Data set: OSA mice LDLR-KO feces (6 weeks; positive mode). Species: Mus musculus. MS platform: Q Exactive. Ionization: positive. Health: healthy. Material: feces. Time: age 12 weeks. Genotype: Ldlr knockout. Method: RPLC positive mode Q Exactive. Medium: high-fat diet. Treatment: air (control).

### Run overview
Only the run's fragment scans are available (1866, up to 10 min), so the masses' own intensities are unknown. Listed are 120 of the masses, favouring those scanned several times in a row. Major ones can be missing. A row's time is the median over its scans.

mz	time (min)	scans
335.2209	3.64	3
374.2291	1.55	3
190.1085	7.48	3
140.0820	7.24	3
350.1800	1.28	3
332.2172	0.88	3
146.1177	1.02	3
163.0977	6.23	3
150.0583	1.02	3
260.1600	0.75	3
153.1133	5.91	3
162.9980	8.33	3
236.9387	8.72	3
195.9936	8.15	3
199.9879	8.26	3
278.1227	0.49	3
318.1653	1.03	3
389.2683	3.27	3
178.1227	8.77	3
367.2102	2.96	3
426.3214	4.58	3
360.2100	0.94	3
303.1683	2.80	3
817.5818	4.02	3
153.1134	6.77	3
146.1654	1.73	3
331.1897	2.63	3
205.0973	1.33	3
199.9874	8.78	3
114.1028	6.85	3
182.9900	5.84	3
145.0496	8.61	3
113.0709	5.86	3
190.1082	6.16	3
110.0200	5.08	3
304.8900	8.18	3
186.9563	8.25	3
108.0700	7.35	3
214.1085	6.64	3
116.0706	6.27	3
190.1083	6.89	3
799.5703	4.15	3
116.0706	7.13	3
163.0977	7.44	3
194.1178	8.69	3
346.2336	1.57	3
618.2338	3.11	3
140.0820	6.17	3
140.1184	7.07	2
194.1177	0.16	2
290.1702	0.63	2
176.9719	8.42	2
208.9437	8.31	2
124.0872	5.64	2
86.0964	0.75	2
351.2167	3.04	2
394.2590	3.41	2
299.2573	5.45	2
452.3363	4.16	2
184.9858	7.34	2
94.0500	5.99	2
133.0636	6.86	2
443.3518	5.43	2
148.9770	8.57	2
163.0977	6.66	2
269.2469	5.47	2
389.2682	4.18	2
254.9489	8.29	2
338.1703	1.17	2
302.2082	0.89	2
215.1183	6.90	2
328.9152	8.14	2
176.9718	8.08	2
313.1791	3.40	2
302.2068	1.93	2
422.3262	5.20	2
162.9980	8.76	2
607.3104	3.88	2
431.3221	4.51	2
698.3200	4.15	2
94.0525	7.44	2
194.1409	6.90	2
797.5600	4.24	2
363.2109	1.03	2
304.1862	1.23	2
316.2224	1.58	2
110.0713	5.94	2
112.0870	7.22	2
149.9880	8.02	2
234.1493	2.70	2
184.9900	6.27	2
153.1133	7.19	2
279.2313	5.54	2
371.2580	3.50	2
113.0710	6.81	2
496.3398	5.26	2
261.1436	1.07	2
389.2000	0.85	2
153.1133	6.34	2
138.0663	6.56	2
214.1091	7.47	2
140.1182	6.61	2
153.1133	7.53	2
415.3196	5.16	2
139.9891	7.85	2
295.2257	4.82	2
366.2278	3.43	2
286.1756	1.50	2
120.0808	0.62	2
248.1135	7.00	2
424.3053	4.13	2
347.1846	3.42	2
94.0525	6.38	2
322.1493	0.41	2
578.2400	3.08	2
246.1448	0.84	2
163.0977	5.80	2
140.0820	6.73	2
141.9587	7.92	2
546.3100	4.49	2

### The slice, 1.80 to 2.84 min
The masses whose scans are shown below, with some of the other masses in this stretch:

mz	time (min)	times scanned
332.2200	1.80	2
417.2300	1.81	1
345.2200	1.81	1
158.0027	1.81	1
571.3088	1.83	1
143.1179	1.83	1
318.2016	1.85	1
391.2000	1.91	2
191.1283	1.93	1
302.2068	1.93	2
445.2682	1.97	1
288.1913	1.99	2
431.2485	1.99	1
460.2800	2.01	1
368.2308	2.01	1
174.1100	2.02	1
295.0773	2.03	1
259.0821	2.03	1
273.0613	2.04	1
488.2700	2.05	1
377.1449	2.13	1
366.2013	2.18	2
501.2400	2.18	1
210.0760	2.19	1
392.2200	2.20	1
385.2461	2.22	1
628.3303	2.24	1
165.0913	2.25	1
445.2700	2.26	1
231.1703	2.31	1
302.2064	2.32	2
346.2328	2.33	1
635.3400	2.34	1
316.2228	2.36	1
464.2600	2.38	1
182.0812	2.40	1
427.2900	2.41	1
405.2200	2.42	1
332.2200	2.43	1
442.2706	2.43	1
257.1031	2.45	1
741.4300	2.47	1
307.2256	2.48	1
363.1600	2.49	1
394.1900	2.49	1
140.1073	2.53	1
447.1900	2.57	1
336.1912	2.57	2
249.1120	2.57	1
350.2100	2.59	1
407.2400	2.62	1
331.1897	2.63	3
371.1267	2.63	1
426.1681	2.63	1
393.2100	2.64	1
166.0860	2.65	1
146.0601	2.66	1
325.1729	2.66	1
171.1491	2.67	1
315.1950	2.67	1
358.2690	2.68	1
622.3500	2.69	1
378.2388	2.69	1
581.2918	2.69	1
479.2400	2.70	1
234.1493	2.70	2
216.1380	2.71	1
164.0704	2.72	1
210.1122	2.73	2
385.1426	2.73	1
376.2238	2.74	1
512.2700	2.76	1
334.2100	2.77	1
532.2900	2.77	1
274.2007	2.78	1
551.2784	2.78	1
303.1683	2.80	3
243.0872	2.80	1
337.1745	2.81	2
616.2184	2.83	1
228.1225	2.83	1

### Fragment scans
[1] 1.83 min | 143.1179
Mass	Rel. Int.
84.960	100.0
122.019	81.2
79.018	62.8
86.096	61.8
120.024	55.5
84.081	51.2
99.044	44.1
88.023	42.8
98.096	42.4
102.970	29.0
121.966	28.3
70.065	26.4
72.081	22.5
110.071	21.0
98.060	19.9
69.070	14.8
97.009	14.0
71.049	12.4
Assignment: Ion formula probably C7H15N2O+. Some main peaks are unassigned, so the spectrum may be mixed.

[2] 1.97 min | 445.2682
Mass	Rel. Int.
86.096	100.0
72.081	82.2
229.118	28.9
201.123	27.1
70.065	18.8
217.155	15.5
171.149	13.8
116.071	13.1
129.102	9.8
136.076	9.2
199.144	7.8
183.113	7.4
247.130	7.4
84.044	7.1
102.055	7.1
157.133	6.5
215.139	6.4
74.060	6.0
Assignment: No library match. Candidate ion formulas, none certain: C25H37N2O5+ 0.15. Fragments with one fitting formula: 116.071 C5H10NO2+, 102.055 C4H8NO2+, 86.096 C5H12N+, 84.044 C4H6NO+, 74.060 C3H8NO+, 72.081 C4H10N+, 70.065 C4H8N+. Possible markers: 86.096 (leucine or isoleucine immonium), 70.065 (proline immonium).

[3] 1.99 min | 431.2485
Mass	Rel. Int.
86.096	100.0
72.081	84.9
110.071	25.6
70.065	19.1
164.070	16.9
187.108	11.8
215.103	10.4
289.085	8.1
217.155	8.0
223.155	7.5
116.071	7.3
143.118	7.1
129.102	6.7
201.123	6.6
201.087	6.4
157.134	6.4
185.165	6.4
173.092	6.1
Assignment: Tentatively CCC(C)C(N)C(=O)NC(C)C(=O)NC(C(=O)NC(CCC(=O)O)C(=O)O)C(C)C or a related isomer (C19H34N4O7, [M+H]+).
Peaks:
- 70.065 = C4H8N+
- 72.081 = C4H10N+
- 86.096 = C5H12N+
- 110.071 = C5H8N3+
- 116.071 = C5H10NO2+
- 129.102 = C6H13N2O+
- 143.118 = C7H15N2O+
- 157.134 = C8H17N2O+
- 164.070 = C9H10NO2+
- 173.092 = C7H13N2O3+
- 185.165 = C10H21N2O+
- 187.108 = C8H15N2O3+
- 201.087 = C8H13N2O4+
- 201.123 = C9H17N2O3+
- 215.103 = C9H15N2O4+
- 217.155 = C10H21N2O3+

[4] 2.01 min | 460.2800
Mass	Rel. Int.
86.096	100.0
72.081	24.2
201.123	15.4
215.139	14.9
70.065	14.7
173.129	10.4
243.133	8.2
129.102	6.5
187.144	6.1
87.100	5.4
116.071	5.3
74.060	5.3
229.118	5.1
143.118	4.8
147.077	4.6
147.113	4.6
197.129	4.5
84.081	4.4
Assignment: Ion C20H38N5O7+, likely [M+H]+ of C20H37N5O7; structure open. This scan alone may not settle the call.
Peaks:
- 70.065 = C4H8N+
- 72.081 = C4H10N+
- 74.060 = C3H8NO+
- 84.081 = C5H10N+
- 86.096 = C5H12N+
- 116.071 = C5H10NO2+
- 129.102 = C6H13N2O+
- 143.118 = C7H15N2O+
- 147.077 = C5H11N2O3+
- 147.113 = C6H15N2O2+
- 173.129 = C8H17N2O2+
- 187.144 = C9H19N2O2+
- 197.129 = C10H17N2O2+
- 201.123 = C9H17N2O3+
- 215.139 = C10H19N2O3+
- 229.118 = C10H17N2O4+
- 243.133 = C11H19N2O4+

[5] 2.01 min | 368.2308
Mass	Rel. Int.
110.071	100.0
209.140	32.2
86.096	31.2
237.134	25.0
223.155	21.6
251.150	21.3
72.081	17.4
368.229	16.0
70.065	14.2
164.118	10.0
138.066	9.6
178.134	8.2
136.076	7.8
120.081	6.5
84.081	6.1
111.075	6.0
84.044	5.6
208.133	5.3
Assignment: Ion C17H30N5O4+, likely [M+H]+ of C17H29N5O4; structure open.
Peaks:
- 70.065 = C4H8N+
- 72.081 = C4H10N+
- 84.044 = C4H6NO+
- 84.081 = C5H10N+
- 86.096 = C5H12N+
- 110.071 = C5H8N3+
- 120.081 = C8H10N+
- 136.076 = C8H10NO+
- 138.066 = C6H8N3O+
- 164.118 = C9H14N3+
- 178.134 = C10H16N3+
- 208.133 = C12H18NO2+
- 209.140 = C10H17N4O+
- 223.155 = C11H19N4O+
- 237.134 = C11H17N4O2+
- 251.150 = C12H19N4O2+
- 368.229 = precursor
Ranked candidates for C17H29N5O4 [M+H]+:
- CC(C)CC(NC(=O)C(NC(=O)C(N)Cc1cnc[nH]1)C(C)C)C(=O)O (0.12)
- CCC(C)C(NC(=O)C(NC(=O)C(N)Cc1cnc[nH]1)C(C)C)C(=O)O (0.09)
- none of these (0.79)

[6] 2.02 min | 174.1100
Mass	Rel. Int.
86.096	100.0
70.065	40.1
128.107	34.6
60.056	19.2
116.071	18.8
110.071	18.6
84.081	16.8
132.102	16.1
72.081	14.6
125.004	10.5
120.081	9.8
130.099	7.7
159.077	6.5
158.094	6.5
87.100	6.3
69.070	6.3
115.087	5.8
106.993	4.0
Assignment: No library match. No formula scored well. Fragments with one fitting formula: 116.071 C5H10NO2+, 115.087 C5H11N2O+.

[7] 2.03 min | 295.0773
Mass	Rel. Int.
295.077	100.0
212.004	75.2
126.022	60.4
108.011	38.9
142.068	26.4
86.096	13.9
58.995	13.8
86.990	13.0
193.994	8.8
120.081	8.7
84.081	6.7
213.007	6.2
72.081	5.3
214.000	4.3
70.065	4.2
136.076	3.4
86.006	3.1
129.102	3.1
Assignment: Ion C10H19N2O4S2+, likely [M+H]+ of C10H18N2O4S2; structure open.
Peaks:
- 58.995 = C2H3S+
- 70.065 = C4H8N+
- 72.081 = C4H10N+
- 84.081 = C5H10N+
- 86.006 = C3H4NS+
- 86.096 = C5H12N+
- 86.990 = C3H3OS+
- 108.011 = C2H6NO2S+
- 120.081 = C8H10N+
- 126.022 = C2H8NO3S+
- 129.102 = C6H13N2O+
- 136.076 = C8H10NO+
- 142.068 = C7H12NS+
- 193.994 = C5H8NO3S2+
- 212.004 = C5H10NO4S2+ (C5H9N lost)
- 214.000 = C8H8NO2S2+
- 295.077 = precursor
Ranked candidates for C10H18N2O4S2 [M+H]+:
- CCC(C)C1=NC(C(=O)NCCS(=O)(=O)O)CS1 (0.48)
- none of these (0.52)

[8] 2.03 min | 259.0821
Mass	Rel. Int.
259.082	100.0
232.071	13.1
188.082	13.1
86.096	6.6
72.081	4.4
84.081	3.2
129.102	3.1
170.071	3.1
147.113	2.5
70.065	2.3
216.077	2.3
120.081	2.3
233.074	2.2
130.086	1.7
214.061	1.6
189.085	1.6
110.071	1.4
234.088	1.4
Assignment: Ion C12H11N4O3+, likely [M+H]+ of C12H10N4O3; structure open.
Peaks:
- 170.071 = C10H8N3+ (C2H3NO3 lost)
- 188.082 = C10H10N3O+ (C2HNO2 lost)
- 214.061 = C11H8N3O2+ (CH3NO lost)
- 216.077 = C11H10N3O2+ (HNCO lost)
- 232.071 = C11H10N3O3+ (HCN lost)
- 259.082 = precursor
Ranked candidates for C12H10N4O3 [M+H]+:
- 11-hydroxylumichrome, Cc1cc2nc3[nH]c(=O)[nH]c(=O)c3nc2cc1CO (0.17)
- 8-methoxy-7-methyl-1H-benzo[g]pteridine-2,4-dione, COc1cc2nc3[nH]c(=O)[nH]c(=O)c3nc2cc1C (0.04)
- 8-(hydroxymethyl)-7-methyl-1H-benzo[g]pteridine-2,4-dione, Cc1cc2nc3c(=O)[nH]c(=O)nc-3[nH]c2cc1CO (in silico) (0.03)
- none of these (0.76)

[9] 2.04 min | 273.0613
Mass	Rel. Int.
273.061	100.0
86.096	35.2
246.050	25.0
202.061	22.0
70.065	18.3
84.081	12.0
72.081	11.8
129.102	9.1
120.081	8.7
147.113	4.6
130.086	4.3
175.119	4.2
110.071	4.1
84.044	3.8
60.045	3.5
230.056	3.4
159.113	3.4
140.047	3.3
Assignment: Reads as metal adduct ion.

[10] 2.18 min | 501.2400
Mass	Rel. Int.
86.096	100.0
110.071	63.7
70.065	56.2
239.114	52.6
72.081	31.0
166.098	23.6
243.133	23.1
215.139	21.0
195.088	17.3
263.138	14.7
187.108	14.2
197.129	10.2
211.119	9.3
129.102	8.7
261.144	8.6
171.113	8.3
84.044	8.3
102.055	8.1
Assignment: Ion C24H33N6O6+, likely [M+H]+ of C24H32N6O6; structure open. Likely class: Polypeptides.
Peaks:
- 70.065 = C4H8N+
- 72.081 = C4H10N+
- 84.044 = C4H6NO+
- 86.096 = C5H12N+
- 102.055 = C4H8NO2+
- 110.071 = C5H8N3+
- 129.102 = C6H13N2O+
- 166.098 = C8H12N3O+
- 171.113 = C8H15N2O2+
- 187.108 = C8H15N2O3+
- 197.129 = C10H17N2O2+
- 215.139 = C10H19N2O3+
- 239.114 = C10H15N4O3+
- 263.138 = C14H19N2O3+
Ranked candidates for C24H32N6O6 [M+H]+:
- CC(O)C(N)C(=O)NC(Cc1cnc[nH]1)C(=O)N1CCCC1C(=O)NC(Cc1ccccc1)C(=O)O (in silico) (0.09)
- CC(O)C(NC(=O)C(N)Cc1cnc[nH]1)C(=O)N1CCCC1C(=O)NC(Cc1ccccc1)C(=O)O (in silico) (0.05)
- none of these (0.86)

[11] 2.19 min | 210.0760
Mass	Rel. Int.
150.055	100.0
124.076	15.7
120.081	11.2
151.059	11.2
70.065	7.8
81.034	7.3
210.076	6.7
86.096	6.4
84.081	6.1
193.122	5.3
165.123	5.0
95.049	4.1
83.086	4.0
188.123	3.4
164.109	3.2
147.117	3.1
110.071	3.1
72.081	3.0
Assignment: Ion formula probably C10H12NO4+.
Peaks:
- 70.065 = C4H8N+
- 81.034 = C5H5O+
- 95.049 = C6H7O+
- 120.081 = C8H10N+ (C2H2O4 lost)
- 124.076 = C7H10NO+ (C3H2O3 lost)
- 150.055 = C8H8NO2+ (C2H4O2 lost)
- 210.076 = precursor

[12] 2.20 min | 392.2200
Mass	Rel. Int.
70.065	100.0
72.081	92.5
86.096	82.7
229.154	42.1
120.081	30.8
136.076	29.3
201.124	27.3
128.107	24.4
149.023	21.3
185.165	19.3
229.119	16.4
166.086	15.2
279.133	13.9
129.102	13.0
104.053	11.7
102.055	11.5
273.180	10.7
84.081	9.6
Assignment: Ion C20H30N3O5+, likely [M+H]+ of C20H29N3O5; structure open.
Peaks:
- 70.065 = C4H8N+
- 72.081 = C4H10N+
- 84.081 = C5H10N+
- 86.096 = C5H12N+
- 102.055 = C4H8NO2+
- 120.081 = C8H10N+
- 128.107 = C7H14NO+
- 129.102 = C6H13N2O+
- 136.076 = C8H10NO+
- 149.023 = C8H5O3+
- 166.086 = C9H12NO2+
- 185.165 = C10H21N2O+
- 201.124 = C9H17N2O3+
- 229.119 = C10H17N2O4+
- 229.154 = C11H21N2O3+
- 273.180 = C13H25N2O4+
- 279.133 = C14H19N2O4+

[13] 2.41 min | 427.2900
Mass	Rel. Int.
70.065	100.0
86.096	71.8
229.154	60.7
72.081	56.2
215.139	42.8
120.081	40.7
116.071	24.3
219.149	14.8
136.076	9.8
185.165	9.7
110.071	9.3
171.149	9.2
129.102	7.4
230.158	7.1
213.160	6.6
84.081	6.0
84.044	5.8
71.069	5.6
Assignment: Ion C21H39N4O5+, likely [M+H]+ of C21H38N4O5; structure open.
Peaks:
- 70.065 = C4H8N+
- 72.081 = C4H10N+
- 84.044 = C4H6NO+
- 84.081 = C5H10N+
- 86.096 = C5H12N+
- 110.071 = C5H8N3+
- 116.071 = C5H10NO2+
- 120.081 = C8H10N+
- 129.102 = C6H13N2O+
- 136.076 = C8H10NO+
- 171.149 = C9H19N2O+
- 185.165 = C10H21N2O+
- 213.160 = C11H21N2O2+
- 215.139 = C10H19N2O3+
- 219.149 = C13H19N2O+
- 229.154 = C11H21N2O3+

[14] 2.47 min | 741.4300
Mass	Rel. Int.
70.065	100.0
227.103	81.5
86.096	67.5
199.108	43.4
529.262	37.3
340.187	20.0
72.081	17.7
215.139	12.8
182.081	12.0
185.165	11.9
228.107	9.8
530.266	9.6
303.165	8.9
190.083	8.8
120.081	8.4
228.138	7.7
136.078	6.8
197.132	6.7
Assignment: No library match. No formula scored well. Fragments with one fitting formula: 120.081 C8H10N+, 86.096 C5H12N+, 72.081 C4H10N+, 70.065 C4H8N+. Possible markers: 86.096 (leucine or isoleucine immonium), 70.065 (proline immonium).

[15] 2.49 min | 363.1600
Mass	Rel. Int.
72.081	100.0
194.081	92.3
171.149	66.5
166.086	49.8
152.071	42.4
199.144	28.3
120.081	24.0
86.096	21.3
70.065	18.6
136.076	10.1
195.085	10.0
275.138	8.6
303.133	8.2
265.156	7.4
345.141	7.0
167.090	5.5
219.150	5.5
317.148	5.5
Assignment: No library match. No formula scored well. Fragments with one fitting formula: 120.081 C8H10N+, 86.096 C5H12N+, 72.081 C4H10N+, 70.065 C4H8N+. Possible markers: 120.081 (phenylalanine immonium), 86.096 (leucine or isoleucine immonium), 70.065 (proline immonium).

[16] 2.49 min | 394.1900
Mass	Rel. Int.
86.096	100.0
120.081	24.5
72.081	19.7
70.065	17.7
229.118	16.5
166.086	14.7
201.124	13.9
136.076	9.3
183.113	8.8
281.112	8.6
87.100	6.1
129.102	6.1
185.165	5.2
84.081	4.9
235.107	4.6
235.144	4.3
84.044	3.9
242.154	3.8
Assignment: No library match. No formula scored well. Fragments with one fitting formula: 120.081 C8H10N+, 86.096 C5H12N+, 72.081 C4H10N+, 70.065 C4H8N+. Possible markers: 120.081 (phenylalanine immonium), 86.096 (leucine or isoleucine immonium), 70.065 (proline immonium).

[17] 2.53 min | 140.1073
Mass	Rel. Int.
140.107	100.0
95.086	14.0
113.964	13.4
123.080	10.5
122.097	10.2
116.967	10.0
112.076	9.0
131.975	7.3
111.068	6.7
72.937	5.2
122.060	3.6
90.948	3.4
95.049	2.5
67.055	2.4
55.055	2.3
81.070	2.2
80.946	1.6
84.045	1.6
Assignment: Composition C8H14NO+; not identified further.
Peaks:
- 55.055 = C4H7+ (C4H7NO lost)
- 67.055 = C5H7+ (C3H7NO lost)
- 81.070 = C6H9+ (C2H5NO lost)
- 84.045 = C4H6NO+ (C4H8 lost)
- 95.049 = C6H7O+ (C2H7N lost)
- 95.086 = C7H11+ (CH3NO lost)
- 112.076 = C6H10NO+ (C2H4 lost)
- 122.097 = C8H12N+ (H2O lost)
- 123.080 = C8H11O+ (NH3 lost)
- 140.107 = precursor

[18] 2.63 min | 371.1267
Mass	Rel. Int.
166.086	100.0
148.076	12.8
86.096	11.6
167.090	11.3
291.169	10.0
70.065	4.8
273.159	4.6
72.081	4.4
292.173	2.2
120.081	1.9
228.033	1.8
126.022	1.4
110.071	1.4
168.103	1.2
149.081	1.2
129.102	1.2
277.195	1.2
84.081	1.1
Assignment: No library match. Candidate ion formulas, none certain: C16H23N2O6S+ 0.22. Neutral losses: SO3 to 291.169. Fragments with one fitting formula: 86.096 C5H12N+.

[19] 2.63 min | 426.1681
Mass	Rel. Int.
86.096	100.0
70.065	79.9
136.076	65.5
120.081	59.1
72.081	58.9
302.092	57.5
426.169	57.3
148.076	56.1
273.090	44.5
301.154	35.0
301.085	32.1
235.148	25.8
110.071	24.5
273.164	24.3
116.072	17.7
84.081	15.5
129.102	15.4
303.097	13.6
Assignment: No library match. No formula scored well. Fragments with one fitting formula: 120.081 C8H10N+, 86.096 C5H12N+, 84.081 C5H10N+, 72.081 C4H10N+, 70.065 C4H8N+. Possible markers: 120.081 (phenylalanine immonium), 86.096 (leucine or isoleucine immonium), 84.081 (lysine or pipecolate immonium).

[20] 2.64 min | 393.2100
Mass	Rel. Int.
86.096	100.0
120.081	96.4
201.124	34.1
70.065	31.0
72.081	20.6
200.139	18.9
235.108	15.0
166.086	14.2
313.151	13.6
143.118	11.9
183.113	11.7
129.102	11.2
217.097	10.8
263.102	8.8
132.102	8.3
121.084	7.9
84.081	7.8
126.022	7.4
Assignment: Ion C19H29N4O5+, likely [M+H]+ of C19H28N4O5; structure open.
Peaks:
- 70.065 = C4H8N+
- 72.081 = C4H10N+
- 84.081 = C5H10N+
- 86.096 = C5H12N+
- 120.081 = C8H10N+
- 129.102 = C6H13N2O+
- 132.102 = C6H14NO2+
- 143.118 = C7H15N2O+
- 166.086 = C9H12NO2+
- 183.113 = C9H15N2O2+
- 200.139 = C9H18N3O2+
- 201.124 = C9H17N2O3+
- 217.097 = C12H13N2O2+
- 235.108 = C12H15N2O3+
- 263.102 = C13H15N2O4+
- 313.151 = C13H21N4O5+ (C6H8 lost)

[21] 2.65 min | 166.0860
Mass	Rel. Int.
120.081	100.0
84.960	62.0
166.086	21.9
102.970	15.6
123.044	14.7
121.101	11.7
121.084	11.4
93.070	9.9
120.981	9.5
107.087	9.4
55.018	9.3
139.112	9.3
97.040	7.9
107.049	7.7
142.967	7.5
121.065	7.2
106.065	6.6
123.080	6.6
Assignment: [M+H]+ of C9H11NO2, probably Phenylalanine, NC(Cc1ccccc1)C(=O)O.
Peaks:
- 55.018 = C3H3O+
- 93.070 = C7H9+ from *Cc1ccccc1
- 106.065 = C7H8N+ (C2H4O2 lost)
- 107.049 = C7H7O+ (C2H5NO lost)
- 107.087 = C8H11+ (CHNO2 lost)
- 120.081 = C8H10N+ phenylalanine immonium
- 121.065 = C8H9O+ (CH3NO lost)
- 123.044 = C7H7O2+ (C2H5N lost)
- 123.080 = C8H11O+ (HNCO lost)
- 166.086 = precursor
Ranked candidates for C9H11NO2 [M+H]+:
- Phenylalanine, NC(Cc1ccccc1)C(=O)O (0.80)
- none of these (0.20)

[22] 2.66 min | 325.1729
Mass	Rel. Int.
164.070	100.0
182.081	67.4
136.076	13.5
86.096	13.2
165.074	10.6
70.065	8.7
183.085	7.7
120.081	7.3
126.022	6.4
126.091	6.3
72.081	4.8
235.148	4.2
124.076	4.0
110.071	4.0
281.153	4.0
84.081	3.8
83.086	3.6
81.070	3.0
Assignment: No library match. No formula scored well. Fragments with one fitting formula: 120.081 C8H10N+, 86.096 C5H12N+, 70.065 C4H8N+.

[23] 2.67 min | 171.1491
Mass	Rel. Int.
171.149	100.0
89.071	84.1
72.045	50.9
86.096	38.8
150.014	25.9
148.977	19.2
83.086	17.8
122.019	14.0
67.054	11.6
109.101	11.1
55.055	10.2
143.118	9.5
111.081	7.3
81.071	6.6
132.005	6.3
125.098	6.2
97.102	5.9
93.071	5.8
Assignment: Tentatively 3-Cyclohexyl-1,1-dimethylurea, CN(C)C(=O)NC1CCCCC1 (C9H18N2O, [M+H]+).
Peaks:
- 55.055 = C4H7+
- 67.054 = C5H7+
- 72.045 = C3H6NO+ (C6H13N lost)
- 81.071 = C6H9+ (C3H10N2O lost)
- 83.086 = C6H11+ (C3H8N2O lost)
- 86.096 = C5H12N+ (C4H7NO lost)
- 89.071 = C3H9N2O+ (C6H10 lost)
- 93.071 = C7H9+
- 97.102 = C7H13+ (C2H6N2O lost)
- 109.101 = C8H13+ (CH6N2O lost)
- 111.081 = C7H11O+ (C2H8N2 lost)
- 143.118 = C7H15N2O+ (C2H4 lost)
- 171.149 = precursor
Ranked candidates for C9H18N2O [M+H]+:
- 3-Cyclohexyl-1,1-dimethylurea, CN(C)C(=O)NC1CCCCC1 (0.60)
- none of these (0.40)

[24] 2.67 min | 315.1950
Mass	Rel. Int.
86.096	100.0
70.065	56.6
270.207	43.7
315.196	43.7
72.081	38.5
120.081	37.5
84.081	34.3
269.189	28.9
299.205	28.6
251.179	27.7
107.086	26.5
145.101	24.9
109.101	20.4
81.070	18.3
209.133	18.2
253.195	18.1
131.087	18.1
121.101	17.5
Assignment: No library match. No formula scored well. Neutral losses: CH2O2 to 269.189, CH2O2 + H2O to 251.179. Fragments with one fitting formula: 145.101 C11H13+, 121.101 C9H13+, 120.081 C8H10N+, 109.101 C8H13+, 107.086 C8H11+, 86.096 C5H12N+, 84.081 C5H10N+, 81.070 C6H9+, 72.081 C4H10N+, 70.065 C4H8N+. Possible markers: 120.081 (phenylalanine immonium), 86.096 (leucine or isoleucine immonium), 84.081 (lysine or pipecolate immonium).

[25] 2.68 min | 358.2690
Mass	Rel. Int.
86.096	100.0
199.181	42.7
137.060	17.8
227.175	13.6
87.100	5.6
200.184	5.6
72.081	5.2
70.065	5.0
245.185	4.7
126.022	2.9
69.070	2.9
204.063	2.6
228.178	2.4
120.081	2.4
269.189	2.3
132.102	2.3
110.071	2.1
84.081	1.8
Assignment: Ion C18H36N3O4+, likely [M+H]+ of C18H35N3O4; structure open.
Peaks:
- 70.065 = C4H8N+
- 72.081 = C4H10N+
- 86.096 = C5H12N+
- 137.060 = C8H9O2+
- 199.181 = C11H23N2O+
- 227.175 = C12H23N2O2+
- 245.185 = C12H25N2O3+
Ranked candidates for C18H35N3O4 [M+H]+:
- Leu-leu-leu, CC(C)CC(N)C(=O)NC(CC(C)C)C(=O)NC(CC(C)C)C(=O)O (0.15)
- Ile-Ile-Ile, CCC(C)C(N)C(=O)NC(C(=O)NC(C(=O)O)C(C)CC)C(C)CC (0.04)
- none of these (0.81)

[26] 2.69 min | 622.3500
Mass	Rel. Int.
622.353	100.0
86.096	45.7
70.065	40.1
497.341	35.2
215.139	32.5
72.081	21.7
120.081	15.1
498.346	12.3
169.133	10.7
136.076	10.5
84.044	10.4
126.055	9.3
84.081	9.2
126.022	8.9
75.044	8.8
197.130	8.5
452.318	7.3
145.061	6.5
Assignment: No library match. No formula scored well. Fragments with one fitting formula: 120.081 C8H10N+, 86.096 C5H12N+, 84.081 C5H10N+, 84.044 C4H6NO+, 75.044 C3H7O2+, 72.081 C4H10N+, 70.065 C4H8N+. Possible markers: 120.081 (phenylalanine immonium), 86.096 (leucine or isoleucine immonium), 84.081 (lysine or pipecolate immonium).

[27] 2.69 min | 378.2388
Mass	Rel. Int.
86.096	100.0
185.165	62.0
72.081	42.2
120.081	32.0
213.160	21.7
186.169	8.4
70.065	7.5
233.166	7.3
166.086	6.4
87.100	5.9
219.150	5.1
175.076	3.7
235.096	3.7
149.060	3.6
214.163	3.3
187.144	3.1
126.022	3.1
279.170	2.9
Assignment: Ion C20H32N3O4+, likely [M+H]+ of C20H31N3O4; structure open.
Peaks:
- 70.065 = C4H8N+
- 72.081 = C4H10N+
- 86.096 = C5H12N+
- 120.081 = C8H10N+
- 166.086 = C9H12NO2+
- 185.165 = C10H21N2O+
- 213.160 = C11H21N2O2+
- 219.150 = C13H19N2O+
- 233.166 = C14H21N2O+
Ranked candidates for C20H31N3O4 [M+H]+:
- Val-Leu-Phe, CC(C)CC(NC(=O)C(N)C(C)C)C(=O)NC(Cc1ccccc1)C(=O)O (0.19)
- Val-Ile-Phe, CCC(C)C(NC(=O)C(N)C(C)C)C(=O)NC(Cc1ccccc1)C(=O)O (0.08)
- none of these (0.73)

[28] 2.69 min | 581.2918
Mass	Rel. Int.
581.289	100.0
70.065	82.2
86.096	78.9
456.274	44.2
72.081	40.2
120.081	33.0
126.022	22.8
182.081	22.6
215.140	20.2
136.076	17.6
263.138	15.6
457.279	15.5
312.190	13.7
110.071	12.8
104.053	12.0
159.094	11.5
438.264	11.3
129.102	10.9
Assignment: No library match. No formula scored well. Fragments with one fitting formula: 120.081 C8H10N+, 86.096 C5H12N+, 72.081 C4H10N+, 70.065 C4H8N+. Possible markers: 120.081 (phenylalanine immonium), 86.096 (leucine or isoleucine immonium), 70.065 (proline immonium).

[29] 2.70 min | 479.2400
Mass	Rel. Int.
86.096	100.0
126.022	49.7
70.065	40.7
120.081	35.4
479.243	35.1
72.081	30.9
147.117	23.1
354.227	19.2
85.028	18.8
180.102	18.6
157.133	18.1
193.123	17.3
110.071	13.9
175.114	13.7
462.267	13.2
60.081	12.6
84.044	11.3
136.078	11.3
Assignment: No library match. No formula scored well. Fragments with one fitting formula: 147.117 C11H15+, 120.081 C8H10N+, 86.096 C5H12N+, 85.028 C4H5O2+, 84.044 C4H6NO+, 72.081 C4H10N+, 70.065 C4H8N+, 60.081 C3H10N+. Possible markers: 120.081 (phenylalanine immonium), 86.096 (leucine or isoleucine immonium), 85.028 (the acylcarnitine marker).

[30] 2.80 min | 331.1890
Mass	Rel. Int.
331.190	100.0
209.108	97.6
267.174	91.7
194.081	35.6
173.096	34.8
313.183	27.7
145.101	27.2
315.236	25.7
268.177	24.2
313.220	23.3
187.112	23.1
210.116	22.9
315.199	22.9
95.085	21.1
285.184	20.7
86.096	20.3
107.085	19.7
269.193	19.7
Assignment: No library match. No formula scored well. Neutral losses: CH2O2 to 285.184, CH2O2 + H2O to 267.174. Fragments with one fitting formula: 145.101 C11H13+, 107.085 C8H11+, 95.085 C7H11+, 86.096 C5H12N+. Possible markers: 86.096 (leucine or isoleucine immonium).

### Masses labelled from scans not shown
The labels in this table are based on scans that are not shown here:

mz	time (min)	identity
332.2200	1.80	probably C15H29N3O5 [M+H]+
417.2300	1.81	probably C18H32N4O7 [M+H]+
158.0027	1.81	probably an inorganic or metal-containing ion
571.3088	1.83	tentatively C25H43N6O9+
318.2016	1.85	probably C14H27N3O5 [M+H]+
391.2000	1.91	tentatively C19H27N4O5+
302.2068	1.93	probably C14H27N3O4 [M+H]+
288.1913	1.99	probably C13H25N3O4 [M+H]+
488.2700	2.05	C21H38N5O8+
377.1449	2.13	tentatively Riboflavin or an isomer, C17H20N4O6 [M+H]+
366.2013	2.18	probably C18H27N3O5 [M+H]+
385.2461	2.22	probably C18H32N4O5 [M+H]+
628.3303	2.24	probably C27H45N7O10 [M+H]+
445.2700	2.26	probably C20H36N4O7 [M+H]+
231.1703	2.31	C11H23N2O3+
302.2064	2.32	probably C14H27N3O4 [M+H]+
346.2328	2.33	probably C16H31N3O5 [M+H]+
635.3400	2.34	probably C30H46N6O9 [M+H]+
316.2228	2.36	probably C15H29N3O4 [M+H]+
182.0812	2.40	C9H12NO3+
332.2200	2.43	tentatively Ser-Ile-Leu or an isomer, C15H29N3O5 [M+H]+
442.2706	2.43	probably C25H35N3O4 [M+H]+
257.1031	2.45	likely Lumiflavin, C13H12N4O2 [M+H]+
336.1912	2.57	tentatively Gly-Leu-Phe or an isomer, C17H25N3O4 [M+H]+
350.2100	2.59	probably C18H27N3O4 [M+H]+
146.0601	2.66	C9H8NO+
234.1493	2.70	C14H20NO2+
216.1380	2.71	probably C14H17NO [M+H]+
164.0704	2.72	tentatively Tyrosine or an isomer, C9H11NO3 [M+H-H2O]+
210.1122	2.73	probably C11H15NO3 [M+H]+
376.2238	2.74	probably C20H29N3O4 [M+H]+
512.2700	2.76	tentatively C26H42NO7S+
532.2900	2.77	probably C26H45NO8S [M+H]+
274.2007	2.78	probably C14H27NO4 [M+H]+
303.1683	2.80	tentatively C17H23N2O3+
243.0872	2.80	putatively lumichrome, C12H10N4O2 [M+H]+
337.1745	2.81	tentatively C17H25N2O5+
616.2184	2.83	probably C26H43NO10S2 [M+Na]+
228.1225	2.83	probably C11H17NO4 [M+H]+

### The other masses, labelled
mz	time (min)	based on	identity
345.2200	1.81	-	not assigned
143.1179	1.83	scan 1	tentatively C7H15N2O+ (the spectrum may be mixed)
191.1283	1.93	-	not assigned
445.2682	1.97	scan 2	not assigned
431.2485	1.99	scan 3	tentatively CCC(C)C(N)C(=O)NC(C)C(=O)NC(C(=O)NC(CCC(=O)O)C(=O)O)C(C)C or an isomer, C19H34N4O7 [M+H]+
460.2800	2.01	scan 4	probably C20H37N5O7 [M+H]+
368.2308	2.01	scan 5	probably C17H29N5O4 [M+H]+
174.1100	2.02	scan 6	not assigned
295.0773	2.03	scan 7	probably C10H18N2O4S2 [M+H]+
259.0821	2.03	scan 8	probably C12H10N4O3 [M+H]+
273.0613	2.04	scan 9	probably a metal adduct ion
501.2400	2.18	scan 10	probably C24H32N6O6 [M+H]+
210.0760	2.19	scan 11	tentatively C10H12NO4+
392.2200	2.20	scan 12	probably C20H29N3O5 [M+H]+
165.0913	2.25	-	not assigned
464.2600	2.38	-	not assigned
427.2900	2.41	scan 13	probably C21H38N4O5 [M+H]+
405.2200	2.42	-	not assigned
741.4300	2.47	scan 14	not assigned
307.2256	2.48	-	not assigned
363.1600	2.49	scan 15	not assigned
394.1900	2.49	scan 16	not assigned
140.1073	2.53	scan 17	C8H14NO+
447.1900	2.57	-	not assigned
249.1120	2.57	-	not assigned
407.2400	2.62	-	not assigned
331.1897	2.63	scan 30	not assigned
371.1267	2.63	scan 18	not assigned
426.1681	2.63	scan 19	not assigned
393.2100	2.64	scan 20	probably C19H28N4O5 [M+H]+
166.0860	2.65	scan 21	likely Phenylalanine, C9H11NO2 [M+H]+
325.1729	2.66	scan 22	not assigned
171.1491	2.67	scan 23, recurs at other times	tentatively 3-Cyclohexyl-1,1-dimethylurea, C9H18N2O [M+H]+ (perhaps background, or a peak's tail)
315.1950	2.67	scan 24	not assigned
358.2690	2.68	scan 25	probably C18H35N3O4 [M+H]+
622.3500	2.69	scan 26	not assigned
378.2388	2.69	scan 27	probably C20H31N3O4 [M+H]+
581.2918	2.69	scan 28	not assigned
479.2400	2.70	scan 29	not assigned
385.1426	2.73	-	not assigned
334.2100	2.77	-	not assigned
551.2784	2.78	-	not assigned